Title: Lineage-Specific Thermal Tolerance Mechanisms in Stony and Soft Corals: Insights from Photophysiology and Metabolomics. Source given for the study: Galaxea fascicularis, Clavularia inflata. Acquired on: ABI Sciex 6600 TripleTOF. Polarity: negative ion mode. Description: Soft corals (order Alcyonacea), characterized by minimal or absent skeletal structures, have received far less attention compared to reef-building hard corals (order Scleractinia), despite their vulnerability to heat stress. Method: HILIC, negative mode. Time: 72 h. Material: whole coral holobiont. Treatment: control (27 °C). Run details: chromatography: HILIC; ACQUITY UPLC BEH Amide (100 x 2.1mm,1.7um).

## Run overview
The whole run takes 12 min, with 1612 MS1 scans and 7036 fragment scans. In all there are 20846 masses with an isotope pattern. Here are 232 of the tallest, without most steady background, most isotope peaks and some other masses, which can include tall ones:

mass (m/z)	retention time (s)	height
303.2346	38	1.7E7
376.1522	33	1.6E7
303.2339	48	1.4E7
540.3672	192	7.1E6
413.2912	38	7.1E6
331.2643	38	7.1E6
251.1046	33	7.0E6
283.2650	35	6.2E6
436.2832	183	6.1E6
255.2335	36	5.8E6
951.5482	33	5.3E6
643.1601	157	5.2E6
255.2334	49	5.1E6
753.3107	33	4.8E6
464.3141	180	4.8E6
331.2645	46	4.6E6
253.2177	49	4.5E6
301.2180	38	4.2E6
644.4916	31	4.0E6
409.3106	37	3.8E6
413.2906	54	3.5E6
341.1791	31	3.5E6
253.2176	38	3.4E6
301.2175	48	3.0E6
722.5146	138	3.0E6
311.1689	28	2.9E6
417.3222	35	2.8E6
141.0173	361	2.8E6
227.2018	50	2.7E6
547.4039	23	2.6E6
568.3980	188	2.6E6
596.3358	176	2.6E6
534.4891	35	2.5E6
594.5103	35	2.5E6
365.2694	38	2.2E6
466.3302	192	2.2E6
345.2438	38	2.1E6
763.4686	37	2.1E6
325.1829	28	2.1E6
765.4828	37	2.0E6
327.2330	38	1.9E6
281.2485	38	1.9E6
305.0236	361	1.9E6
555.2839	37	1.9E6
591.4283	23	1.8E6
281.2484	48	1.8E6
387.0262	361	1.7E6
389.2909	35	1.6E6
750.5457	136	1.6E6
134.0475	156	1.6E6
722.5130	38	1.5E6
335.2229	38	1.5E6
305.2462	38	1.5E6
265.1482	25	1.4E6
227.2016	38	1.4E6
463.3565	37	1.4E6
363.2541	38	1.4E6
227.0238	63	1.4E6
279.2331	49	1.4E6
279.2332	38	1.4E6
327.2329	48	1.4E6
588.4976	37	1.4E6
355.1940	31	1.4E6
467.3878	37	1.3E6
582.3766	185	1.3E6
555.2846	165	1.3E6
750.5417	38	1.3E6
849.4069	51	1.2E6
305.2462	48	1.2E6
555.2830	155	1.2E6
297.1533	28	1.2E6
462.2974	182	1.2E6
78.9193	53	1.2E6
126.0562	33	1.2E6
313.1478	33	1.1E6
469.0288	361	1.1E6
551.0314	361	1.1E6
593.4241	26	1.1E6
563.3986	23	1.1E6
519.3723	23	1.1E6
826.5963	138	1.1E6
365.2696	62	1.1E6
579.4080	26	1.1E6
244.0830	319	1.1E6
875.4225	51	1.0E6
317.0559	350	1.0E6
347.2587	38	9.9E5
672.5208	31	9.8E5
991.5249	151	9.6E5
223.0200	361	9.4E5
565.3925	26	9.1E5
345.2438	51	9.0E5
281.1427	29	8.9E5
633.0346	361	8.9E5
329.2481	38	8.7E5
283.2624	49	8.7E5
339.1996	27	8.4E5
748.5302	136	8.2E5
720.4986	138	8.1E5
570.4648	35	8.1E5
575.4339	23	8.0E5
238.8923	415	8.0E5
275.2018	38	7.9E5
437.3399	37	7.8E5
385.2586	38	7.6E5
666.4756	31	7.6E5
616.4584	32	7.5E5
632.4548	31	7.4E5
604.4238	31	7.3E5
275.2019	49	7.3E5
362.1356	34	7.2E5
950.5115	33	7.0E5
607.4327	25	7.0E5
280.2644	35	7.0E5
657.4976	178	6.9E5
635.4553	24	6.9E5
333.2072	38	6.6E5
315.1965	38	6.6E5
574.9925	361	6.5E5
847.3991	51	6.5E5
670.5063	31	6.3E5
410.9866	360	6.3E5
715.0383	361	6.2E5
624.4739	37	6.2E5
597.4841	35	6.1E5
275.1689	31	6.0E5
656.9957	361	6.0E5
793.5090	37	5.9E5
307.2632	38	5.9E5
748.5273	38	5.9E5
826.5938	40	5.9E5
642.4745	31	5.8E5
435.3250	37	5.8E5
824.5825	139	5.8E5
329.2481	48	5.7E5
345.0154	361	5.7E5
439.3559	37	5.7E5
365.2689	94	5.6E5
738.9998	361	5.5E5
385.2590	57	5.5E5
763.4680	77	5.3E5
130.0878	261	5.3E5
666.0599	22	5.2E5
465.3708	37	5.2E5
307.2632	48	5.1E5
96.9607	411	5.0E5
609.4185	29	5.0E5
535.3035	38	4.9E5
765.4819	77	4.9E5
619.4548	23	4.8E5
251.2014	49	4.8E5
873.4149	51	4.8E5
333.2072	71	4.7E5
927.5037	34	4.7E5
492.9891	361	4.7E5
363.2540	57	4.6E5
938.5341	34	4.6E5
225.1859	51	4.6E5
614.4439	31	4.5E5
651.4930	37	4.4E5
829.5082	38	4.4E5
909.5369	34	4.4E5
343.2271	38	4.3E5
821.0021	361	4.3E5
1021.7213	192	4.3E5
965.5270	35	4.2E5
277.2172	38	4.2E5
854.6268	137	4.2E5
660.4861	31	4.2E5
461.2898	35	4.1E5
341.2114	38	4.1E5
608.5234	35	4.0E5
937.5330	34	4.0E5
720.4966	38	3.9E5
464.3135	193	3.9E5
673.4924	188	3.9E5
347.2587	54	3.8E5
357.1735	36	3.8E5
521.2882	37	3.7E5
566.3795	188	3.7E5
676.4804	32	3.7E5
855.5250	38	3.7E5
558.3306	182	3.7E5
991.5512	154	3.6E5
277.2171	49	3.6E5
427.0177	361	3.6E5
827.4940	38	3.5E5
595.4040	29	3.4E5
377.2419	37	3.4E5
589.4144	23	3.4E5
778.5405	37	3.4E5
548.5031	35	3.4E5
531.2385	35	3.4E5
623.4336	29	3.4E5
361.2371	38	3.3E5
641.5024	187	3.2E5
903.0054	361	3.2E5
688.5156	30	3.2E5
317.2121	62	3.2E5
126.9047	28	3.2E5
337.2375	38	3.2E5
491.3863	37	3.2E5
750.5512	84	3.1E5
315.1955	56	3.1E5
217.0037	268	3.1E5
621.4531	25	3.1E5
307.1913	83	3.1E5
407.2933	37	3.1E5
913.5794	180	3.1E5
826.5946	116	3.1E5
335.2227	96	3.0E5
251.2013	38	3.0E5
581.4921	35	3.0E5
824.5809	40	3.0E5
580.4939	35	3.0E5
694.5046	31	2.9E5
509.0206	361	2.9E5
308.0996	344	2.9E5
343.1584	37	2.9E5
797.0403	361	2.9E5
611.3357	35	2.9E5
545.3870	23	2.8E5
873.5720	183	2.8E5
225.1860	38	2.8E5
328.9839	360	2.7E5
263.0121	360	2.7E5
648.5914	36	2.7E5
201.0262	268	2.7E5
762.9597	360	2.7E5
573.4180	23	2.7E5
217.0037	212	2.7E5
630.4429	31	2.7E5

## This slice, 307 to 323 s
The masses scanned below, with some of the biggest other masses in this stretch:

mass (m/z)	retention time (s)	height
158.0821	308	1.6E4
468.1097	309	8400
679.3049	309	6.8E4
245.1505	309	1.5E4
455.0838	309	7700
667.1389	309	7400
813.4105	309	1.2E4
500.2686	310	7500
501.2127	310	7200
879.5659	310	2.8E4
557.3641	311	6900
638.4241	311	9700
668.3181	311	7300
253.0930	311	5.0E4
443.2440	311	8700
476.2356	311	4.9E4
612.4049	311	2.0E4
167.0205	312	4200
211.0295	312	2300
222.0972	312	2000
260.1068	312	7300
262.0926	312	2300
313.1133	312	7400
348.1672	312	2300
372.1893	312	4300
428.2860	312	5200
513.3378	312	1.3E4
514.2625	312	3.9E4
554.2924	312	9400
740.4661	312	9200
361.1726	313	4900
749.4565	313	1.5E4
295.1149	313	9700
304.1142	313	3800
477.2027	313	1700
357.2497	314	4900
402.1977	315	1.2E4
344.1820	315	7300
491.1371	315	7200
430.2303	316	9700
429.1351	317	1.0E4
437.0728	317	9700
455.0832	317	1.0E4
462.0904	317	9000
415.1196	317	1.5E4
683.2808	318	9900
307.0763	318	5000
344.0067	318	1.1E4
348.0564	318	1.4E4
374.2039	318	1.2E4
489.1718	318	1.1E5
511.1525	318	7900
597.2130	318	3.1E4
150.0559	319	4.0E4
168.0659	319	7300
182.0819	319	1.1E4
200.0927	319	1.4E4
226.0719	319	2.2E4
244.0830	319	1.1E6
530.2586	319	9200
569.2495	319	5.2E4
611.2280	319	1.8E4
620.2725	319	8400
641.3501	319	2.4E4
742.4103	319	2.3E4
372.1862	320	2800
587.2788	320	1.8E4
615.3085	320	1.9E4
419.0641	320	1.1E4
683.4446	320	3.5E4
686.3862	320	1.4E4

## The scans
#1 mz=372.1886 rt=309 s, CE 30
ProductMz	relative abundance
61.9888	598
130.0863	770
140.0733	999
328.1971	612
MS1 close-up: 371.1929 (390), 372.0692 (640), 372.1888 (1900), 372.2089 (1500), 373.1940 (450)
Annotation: Ion formula probably C15H26N5O6-. A better scan would help confirm this. The spectrum may be mixed.
Annotated peaks: 328.1971: C14H26N5O4-

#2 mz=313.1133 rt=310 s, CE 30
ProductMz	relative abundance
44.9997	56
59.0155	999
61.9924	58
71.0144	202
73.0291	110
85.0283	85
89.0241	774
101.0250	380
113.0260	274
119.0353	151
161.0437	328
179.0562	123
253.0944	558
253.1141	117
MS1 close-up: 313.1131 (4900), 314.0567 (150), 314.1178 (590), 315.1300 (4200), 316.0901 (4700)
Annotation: Ion formula probably C11H21O10-. Another ion of the same compound would help confirm this.

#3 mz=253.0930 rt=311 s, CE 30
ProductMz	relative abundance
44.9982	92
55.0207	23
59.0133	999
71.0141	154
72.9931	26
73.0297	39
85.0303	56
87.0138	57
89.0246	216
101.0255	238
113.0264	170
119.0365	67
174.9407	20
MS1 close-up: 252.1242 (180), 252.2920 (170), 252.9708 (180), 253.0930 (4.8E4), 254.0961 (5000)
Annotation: Tentatively OCC(O)COC1OC(CO)C(O)C(O)C1O or a related isomer (C9H18O8, [M-H]-). Class: Glycerolipids.
Annotated peaks: 44.9982: CHO2-; 59.0133: C2H3O2-; 71.0141: C3H3O2-; 85.0303: C4H5O2-; 89.0246: C3H5O3-

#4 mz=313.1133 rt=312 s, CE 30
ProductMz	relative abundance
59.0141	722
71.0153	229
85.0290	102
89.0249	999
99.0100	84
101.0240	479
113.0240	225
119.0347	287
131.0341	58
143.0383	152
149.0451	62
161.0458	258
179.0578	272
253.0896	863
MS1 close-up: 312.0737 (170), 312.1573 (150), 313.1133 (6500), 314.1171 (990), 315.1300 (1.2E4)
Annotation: Appears at about the same time as scan 3, and the two masses fit one molecule, C9H18O8, as [M-H]- there and [M+CH3COO]- here. The ion is then C11H21O10-.
Annotated peaks: 59.0141: C2H3O2-; 85.0290: C4H5O2-; 89.0249: C3H5O3-; 101.0240: C4H5O3-; 113.0240: C5H5O3-; 119.0347: C4H7O4-; 131.0341: C5H7O4-; 149.0451: C5H9O5-; 161.0458: C6H9O5-
Ranked candidates for C9H18O8 [M+CH3COO]-: OCC(O)COC1OC(CO)C(O)C(O)C1O: 0.27; 2-(alpha-galactosyl)glycerol, OCC(CO)OC1OC(CO)C(O)C(O)C1O: 0.12; 3-(2,3-dihydroxypropoxy)-6-(hydroxymethyl)oxane-2,4,5-triol, OCC(O)COC1C(O)OC(CO)C(O)C1O: 0.07; 6-(2,3-dihydroxypropoxymethyl)oxane-2,3,4,5-tetrol, OCC(O)COCC1OC(O)C(O)C(O)C1O: 0.04; CC(O)(CO)OC1OC(CO)C(O)C(O)C1O: 0.03; something else: 0.47

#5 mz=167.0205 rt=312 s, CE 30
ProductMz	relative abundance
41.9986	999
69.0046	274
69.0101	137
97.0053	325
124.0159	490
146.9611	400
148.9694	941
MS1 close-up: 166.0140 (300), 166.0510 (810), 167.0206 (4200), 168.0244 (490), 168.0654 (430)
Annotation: Tentatively Uric acid, O=c1[nH]c(=O)c2[nH]c(O)nc2[nH]1 (C5H4N4O3, [M-H]-).
Annotated peaks: 41.9986: CNO-; 69.0101: C2HN2O-; 97.0053: C3HN2O2-; 124.0159: C4H2N3O2-
Ranked candidates for C5H4N4O3 [M-H]-: Uric acid, O=c1[nH]c(=O)c2[nH]c(O)nc2[nH]1: 0.69; something else: 0.31

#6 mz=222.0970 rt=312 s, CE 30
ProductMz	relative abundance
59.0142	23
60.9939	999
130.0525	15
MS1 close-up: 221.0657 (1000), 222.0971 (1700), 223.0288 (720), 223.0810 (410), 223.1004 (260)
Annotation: Ion formula probably C8H16NO6-.
Annotated peaks: 60.9939: CHO3-

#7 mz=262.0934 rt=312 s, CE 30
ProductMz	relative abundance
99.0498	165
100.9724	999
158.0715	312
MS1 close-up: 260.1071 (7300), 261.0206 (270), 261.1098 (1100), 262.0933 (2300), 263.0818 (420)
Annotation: Ion formula probably C10H16NO7-. Another ion of the same compound would help confirm this. Some main peaks are unassigned, so the spectrum may be mixed.

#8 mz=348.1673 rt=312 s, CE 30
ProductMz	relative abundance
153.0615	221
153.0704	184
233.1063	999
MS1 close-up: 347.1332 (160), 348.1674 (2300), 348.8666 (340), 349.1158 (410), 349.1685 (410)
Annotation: Ion formula probably C16H22N5O4-.
Annotated peaks: 153.0704: C12H9-; 233.1063: C13H15NO3-•
Ranked candidates for C16H23N5O4 [M-H]-: O=C(NC(Cc1cnc[nH]1)C(=O)N1CCCC1C(=O)O)C1CCCN1: 0.26; NC(Cc1cnc[nH]1)C(=O)N1CCCC1C(=O)N1CCCC1C(=O)O: 0.04; something else: 0.70

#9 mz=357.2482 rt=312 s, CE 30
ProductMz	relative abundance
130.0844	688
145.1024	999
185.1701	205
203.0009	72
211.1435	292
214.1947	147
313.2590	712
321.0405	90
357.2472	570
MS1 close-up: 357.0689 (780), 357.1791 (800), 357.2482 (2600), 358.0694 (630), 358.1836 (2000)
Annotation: Precursor loses CO2 to 313.2590. Small ions: 145.1024 C11H13-.

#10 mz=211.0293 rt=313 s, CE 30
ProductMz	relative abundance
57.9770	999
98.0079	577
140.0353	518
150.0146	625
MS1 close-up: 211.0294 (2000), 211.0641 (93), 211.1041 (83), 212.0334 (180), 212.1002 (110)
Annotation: Ion formula C7H7N4O2S-; adduct and structure open. A better scan would help confirm this.

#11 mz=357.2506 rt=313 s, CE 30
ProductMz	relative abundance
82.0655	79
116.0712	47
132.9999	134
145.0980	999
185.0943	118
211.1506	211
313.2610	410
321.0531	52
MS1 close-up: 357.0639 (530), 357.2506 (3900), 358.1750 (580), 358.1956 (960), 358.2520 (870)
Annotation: Tentatively leucylvalyllysine, CC(C)CC(N)C(=O)NC(C(=O)NC(CCCCN)C(=O)O)C(C)C or a related isomer (C17H34N4O4, [M-H]-).
Annotated peaks: 82.0655: C5H8N-; 116.0712: C5H10NO2-; 145.0980: C6H13N2O2-; 313.2610: C16H33N4O2-

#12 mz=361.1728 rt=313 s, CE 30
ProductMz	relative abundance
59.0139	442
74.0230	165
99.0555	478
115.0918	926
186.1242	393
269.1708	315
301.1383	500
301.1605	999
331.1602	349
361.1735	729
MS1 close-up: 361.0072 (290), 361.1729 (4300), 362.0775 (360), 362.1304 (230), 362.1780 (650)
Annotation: Small ions: 99.0555 C4H7N2O-, 59.0139 C2H3O2-.

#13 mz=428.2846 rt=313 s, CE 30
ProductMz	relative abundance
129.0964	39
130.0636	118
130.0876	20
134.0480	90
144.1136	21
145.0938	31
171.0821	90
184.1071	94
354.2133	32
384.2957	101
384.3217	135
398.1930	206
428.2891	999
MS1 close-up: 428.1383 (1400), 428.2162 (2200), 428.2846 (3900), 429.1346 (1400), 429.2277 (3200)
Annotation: Precursor loses CO2 to 384.2957. Small ions: 144.1136 C6H14N3O-, 130.0876 C6H12NO2-. The spectrum may be mixed.

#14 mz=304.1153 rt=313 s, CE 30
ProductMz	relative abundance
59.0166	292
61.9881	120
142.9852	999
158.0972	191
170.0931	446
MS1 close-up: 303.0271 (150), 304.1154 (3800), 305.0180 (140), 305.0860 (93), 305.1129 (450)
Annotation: Formula candidates: C11H18N3O7- 0.53. Small ions: 170.0931 C7H12N3O2-, 158.0972 C11H12N-.

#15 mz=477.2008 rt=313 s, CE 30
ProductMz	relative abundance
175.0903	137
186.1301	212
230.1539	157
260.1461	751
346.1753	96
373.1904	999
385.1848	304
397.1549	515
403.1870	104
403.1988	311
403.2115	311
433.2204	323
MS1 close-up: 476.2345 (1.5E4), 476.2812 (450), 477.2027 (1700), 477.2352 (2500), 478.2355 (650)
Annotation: Formula candidates: C20H34N2O9P- 0.10. Precursor loses C2H2O3 to 403.1988. The spectrum may be mixed.

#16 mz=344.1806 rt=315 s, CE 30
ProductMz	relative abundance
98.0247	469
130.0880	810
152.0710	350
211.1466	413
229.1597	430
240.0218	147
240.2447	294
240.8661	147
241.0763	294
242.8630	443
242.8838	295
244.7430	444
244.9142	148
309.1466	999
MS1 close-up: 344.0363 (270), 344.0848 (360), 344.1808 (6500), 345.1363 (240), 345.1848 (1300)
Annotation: Ion formula C15H26N3O6-; adduct and structure open. A better scan would help confirm this.

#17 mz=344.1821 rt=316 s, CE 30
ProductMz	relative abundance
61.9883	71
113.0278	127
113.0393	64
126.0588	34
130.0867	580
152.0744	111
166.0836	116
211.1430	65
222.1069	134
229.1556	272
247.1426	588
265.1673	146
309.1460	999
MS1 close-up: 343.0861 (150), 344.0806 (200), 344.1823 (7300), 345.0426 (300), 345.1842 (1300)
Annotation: Likely formula C15H27N3O6 ([M-H]-, ion C15H26N3O6-).
Annotated peaks: 113.0393: C9H5-; 130.0867: C6H12NO2-; 166.0836: C4H12N3O4-; 229.1556: C11H21N2O3-; 309.1460: C15H21N2O5-
Ranked candidates for C15H27N3O6 [M-H]-: Asp-Val-Leu, CC(C)CC(NC(=O)C(NC(=O)C(N)CC(=O)O)C(C)C)C(=O)O: 0.09; Asp-Val-Ile, CCC(C)C(NC(=O)C(NC(=O)C(N)CC(=O)O)C(C)C)C(=O)O: 0.07; something else: 0.84

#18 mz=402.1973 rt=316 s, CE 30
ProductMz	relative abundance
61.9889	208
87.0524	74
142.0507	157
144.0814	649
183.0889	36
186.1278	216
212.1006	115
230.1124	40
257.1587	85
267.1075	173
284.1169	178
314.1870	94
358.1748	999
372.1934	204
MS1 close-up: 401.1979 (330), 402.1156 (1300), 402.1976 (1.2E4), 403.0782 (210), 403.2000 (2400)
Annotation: Small ions: 144.0814 C10H10N-, 142.0507 C6H8NO3-.

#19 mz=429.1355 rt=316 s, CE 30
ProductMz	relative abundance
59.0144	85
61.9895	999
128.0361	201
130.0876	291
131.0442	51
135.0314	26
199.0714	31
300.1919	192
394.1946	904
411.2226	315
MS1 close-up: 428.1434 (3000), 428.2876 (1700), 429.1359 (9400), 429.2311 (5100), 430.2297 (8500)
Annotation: Small ions: 130.0876 C6H12NO2-, 128.0361 C5H6NO3-, 59.0144 C2H3O2-.

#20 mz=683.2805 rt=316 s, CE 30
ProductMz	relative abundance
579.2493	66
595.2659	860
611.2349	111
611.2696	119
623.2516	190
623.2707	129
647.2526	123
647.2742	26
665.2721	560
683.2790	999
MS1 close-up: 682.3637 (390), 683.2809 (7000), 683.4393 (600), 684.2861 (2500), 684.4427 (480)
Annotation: Formula C36H45FN2O8S ([M-H]-), rings plus double bonds: 15. No structure assigned.
Annotated peaks: 611.2696: C34H43O8S-; 623.2516: C35H40FO7S-; 623.2707: C35H43O8S-; 647.2526: C36H41NO8S-•; 665.2721: C36H42FN2O7S-; 683.2790: C36H44FN2O8S- (precursor)

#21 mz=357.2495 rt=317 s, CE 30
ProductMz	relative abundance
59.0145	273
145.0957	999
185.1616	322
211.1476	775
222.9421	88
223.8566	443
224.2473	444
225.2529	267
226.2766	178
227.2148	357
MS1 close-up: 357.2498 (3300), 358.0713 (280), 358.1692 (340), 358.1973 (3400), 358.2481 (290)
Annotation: Ion formula probably C17H33N4O4-. A better scan would help confirm this.

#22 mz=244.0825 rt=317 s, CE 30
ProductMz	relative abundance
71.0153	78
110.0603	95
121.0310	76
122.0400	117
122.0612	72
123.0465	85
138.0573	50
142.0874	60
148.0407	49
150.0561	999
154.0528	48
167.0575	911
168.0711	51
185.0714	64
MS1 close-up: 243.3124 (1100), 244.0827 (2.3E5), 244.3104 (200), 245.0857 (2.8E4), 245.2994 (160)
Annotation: Small ions: 142.0874 C7H12NO2-, 122.0612 C7H8NO-.

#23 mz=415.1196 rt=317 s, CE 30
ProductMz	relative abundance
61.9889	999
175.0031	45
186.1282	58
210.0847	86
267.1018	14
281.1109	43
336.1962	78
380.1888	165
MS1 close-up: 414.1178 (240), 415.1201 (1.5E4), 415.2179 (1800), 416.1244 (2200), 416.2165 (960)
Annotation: Formula candidates: C13H23N2O13- 0.42.

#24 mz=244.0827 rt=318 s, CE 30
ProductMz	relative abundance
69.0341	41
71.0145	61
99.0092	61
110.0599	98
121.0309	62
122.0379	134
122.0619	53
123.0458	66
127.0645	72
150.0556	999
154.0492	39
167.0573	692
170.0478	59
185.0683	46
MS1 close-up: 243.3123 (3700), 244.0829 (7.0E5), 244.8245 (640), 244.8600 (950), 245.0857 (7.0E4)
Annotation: Likely formula C10H15NO6 ([M-H]-, ion C10H14NO6-).
Annotated peaks: 69.0341: C4H5O-; 71.0145: C3H3O2-; 99.0092: C4H3O3-; 122.0379: C7H6O2-•; 122.0619: C7H8NO-; 123.0458: C7H7O2-; 150.0556: C8H8NO2-
Ranked candidates for C10H15NO6 [M-H]-: COC1CC2C(=O)NC(CO)(C(=O)O)C2(C)O1: 0.07; Mycosporine glycine, COC1=C(NCC(=O)O)CC(O)(CO)CC1=O: 0.06; something else: 0.87

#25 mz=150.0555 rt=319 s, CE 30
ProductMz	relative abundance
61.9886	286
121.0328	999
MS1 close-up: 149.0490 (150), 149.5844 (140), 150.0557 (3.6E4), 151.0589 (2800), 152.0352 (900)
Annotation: Comes out with scan 24, whose fragments include this mass, so it may be a piece broken off in the ion source. Going by this scan only: Ion formula C8H8NO2-; adduct and structure open. A better scan would help confirm this. Some main peaks are unassigned, so the spectrum may be mixed.

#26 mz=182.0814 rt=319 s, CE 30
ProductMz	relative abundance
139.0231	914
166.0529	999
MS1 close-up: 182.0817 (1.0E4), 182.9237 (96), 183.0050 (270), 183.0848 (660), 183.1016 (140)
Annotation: Ion formula probably C9H12NO3-. Another ion of the same compound would help confirm this. Some main peaks are unassigned, so the spectrum may be mixed.

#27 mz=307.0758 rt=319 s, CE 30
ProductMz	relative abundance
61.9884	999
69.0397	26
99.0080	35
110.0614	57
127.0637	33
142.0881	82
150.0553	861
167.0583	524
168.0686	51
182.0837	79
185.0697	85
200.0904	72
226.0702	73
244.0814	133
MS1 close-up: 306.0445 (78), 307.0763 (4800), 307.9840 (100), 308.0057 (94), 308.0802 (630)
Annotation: Formula candidates: C14H15N2O4S- 0.72. Under C14H15N2O4S-: assigned product ions: 150.0553 C8H8NO2-, 110.0614 C6H8NO-.

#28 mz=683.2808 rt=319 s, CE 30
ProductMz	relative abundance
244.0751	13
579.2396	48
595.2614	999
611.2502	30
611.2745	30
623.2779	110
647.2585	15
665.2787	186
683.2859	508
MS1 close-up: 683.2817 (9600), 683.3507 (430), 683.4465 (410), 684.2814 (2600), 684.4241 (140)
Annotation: Formula candidates: C39H43N2O7S- 0.08.

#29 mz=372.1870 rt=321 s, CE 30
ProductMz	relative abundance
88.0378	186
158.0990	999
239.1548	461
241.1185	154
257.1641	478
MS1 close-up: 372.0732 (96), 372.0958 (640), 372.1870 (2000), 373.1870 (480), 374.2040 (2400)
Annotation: Ion formula probably C15H26N5O6-. A better scan would help confirm this.

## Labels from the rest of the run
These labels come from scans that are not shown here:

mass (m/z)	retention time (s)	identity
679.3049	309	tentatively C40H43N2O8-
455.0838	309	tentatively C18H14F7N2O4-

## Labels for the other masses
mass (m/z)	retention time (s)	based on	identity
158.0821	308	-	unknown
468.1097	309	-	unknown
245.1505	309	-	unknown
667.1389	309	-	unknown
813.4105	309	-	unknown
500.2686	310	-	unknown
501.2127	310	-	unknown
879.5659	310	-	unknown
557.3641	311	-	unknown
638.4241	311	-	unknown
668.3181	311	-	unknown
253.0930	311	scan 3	tentatively OCC(O)COC1OC(CO)C(O)C(O)C1O or an isomer, C9H18O8 [M-H]-
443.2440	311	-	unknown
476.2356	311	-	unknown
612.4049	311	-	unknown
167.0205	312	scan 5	tentatively Uric acid, C5H4N4O3 [M-H]-
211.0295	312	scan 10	probably C7H7N4O2S-
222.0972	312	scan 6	tentatively C8H16NO6-
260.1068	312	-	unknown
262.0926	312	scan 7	tentatively C10H16NO7- (the spectrum may be mixed)
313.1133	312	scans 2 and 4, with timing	probably [M+CH3COO]- of the molecule that gives 253.0930 (tentatively OCC(O)COC1OC(CO)C(O)C(O)C1O or an isomer)
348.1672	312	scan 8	tentatively C16H22N5O4-
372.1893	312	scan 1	tentatively C15H26N5O6- (the spectrum may be mixed)
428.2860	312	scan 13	unknown
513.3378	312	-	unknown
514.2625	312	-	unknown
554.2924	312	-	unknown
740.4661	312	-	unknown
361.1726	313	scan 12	unknown
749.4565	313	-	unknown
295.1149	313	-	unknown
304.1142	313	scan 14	unknown
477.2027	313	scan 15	unknown
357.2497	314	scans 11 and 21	tentatively leucylvalyllysine or an isomer, C17H34N4O4 [M-H]-
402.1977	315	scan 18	unknown
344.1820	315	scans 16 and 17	probably C15H27N3O6 [M-H]-
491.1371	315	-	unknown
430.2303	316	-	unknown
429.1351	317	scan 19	unknown
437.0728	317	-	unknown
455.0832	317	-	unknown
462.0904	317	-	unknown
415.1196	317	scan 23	unknown
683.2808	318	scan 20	probably C36H45FN2O8S [M-H]-
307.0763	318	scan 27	unknown
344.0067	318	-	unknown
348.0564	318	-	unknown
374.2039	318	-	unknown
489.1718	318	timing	probably [2M-H]- of the molecule that gives 244.0830 (C10H15NO6)
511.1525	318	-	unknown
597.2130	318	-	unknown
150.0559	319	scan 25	probably C8H8NO2- (the spectrum may be mixed)
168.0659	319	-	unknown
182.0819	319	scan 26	tentatively C9H12NO3- (the spectrum may be mixed)
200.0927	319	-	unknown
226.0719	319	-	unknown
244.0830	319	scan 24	probably C10H15NO6 [M-H]-
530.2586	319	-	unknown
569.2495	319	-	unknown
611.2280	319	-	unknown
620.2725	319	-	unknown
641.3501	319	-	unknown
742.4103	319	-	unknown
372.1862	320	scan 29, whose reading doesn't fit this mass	unknown
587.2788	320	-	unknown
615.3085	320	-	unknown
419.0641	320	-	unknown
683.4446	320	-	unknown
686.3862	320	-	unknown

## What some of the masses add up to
- At 311 s, 2 masses probably come from one molecule, tentatively OCC(O)COC1OC(CO)C(O)C(O)C1O or an isomer (C9H18O8): 253.0930 [M-H]- and 313.1133 [M+CH3COO]-.
- At 319 s, 2 masses probably come from one molecule, C10H15NO6: 244.0830 [M-H]- and 489.1718 [2M-H]-.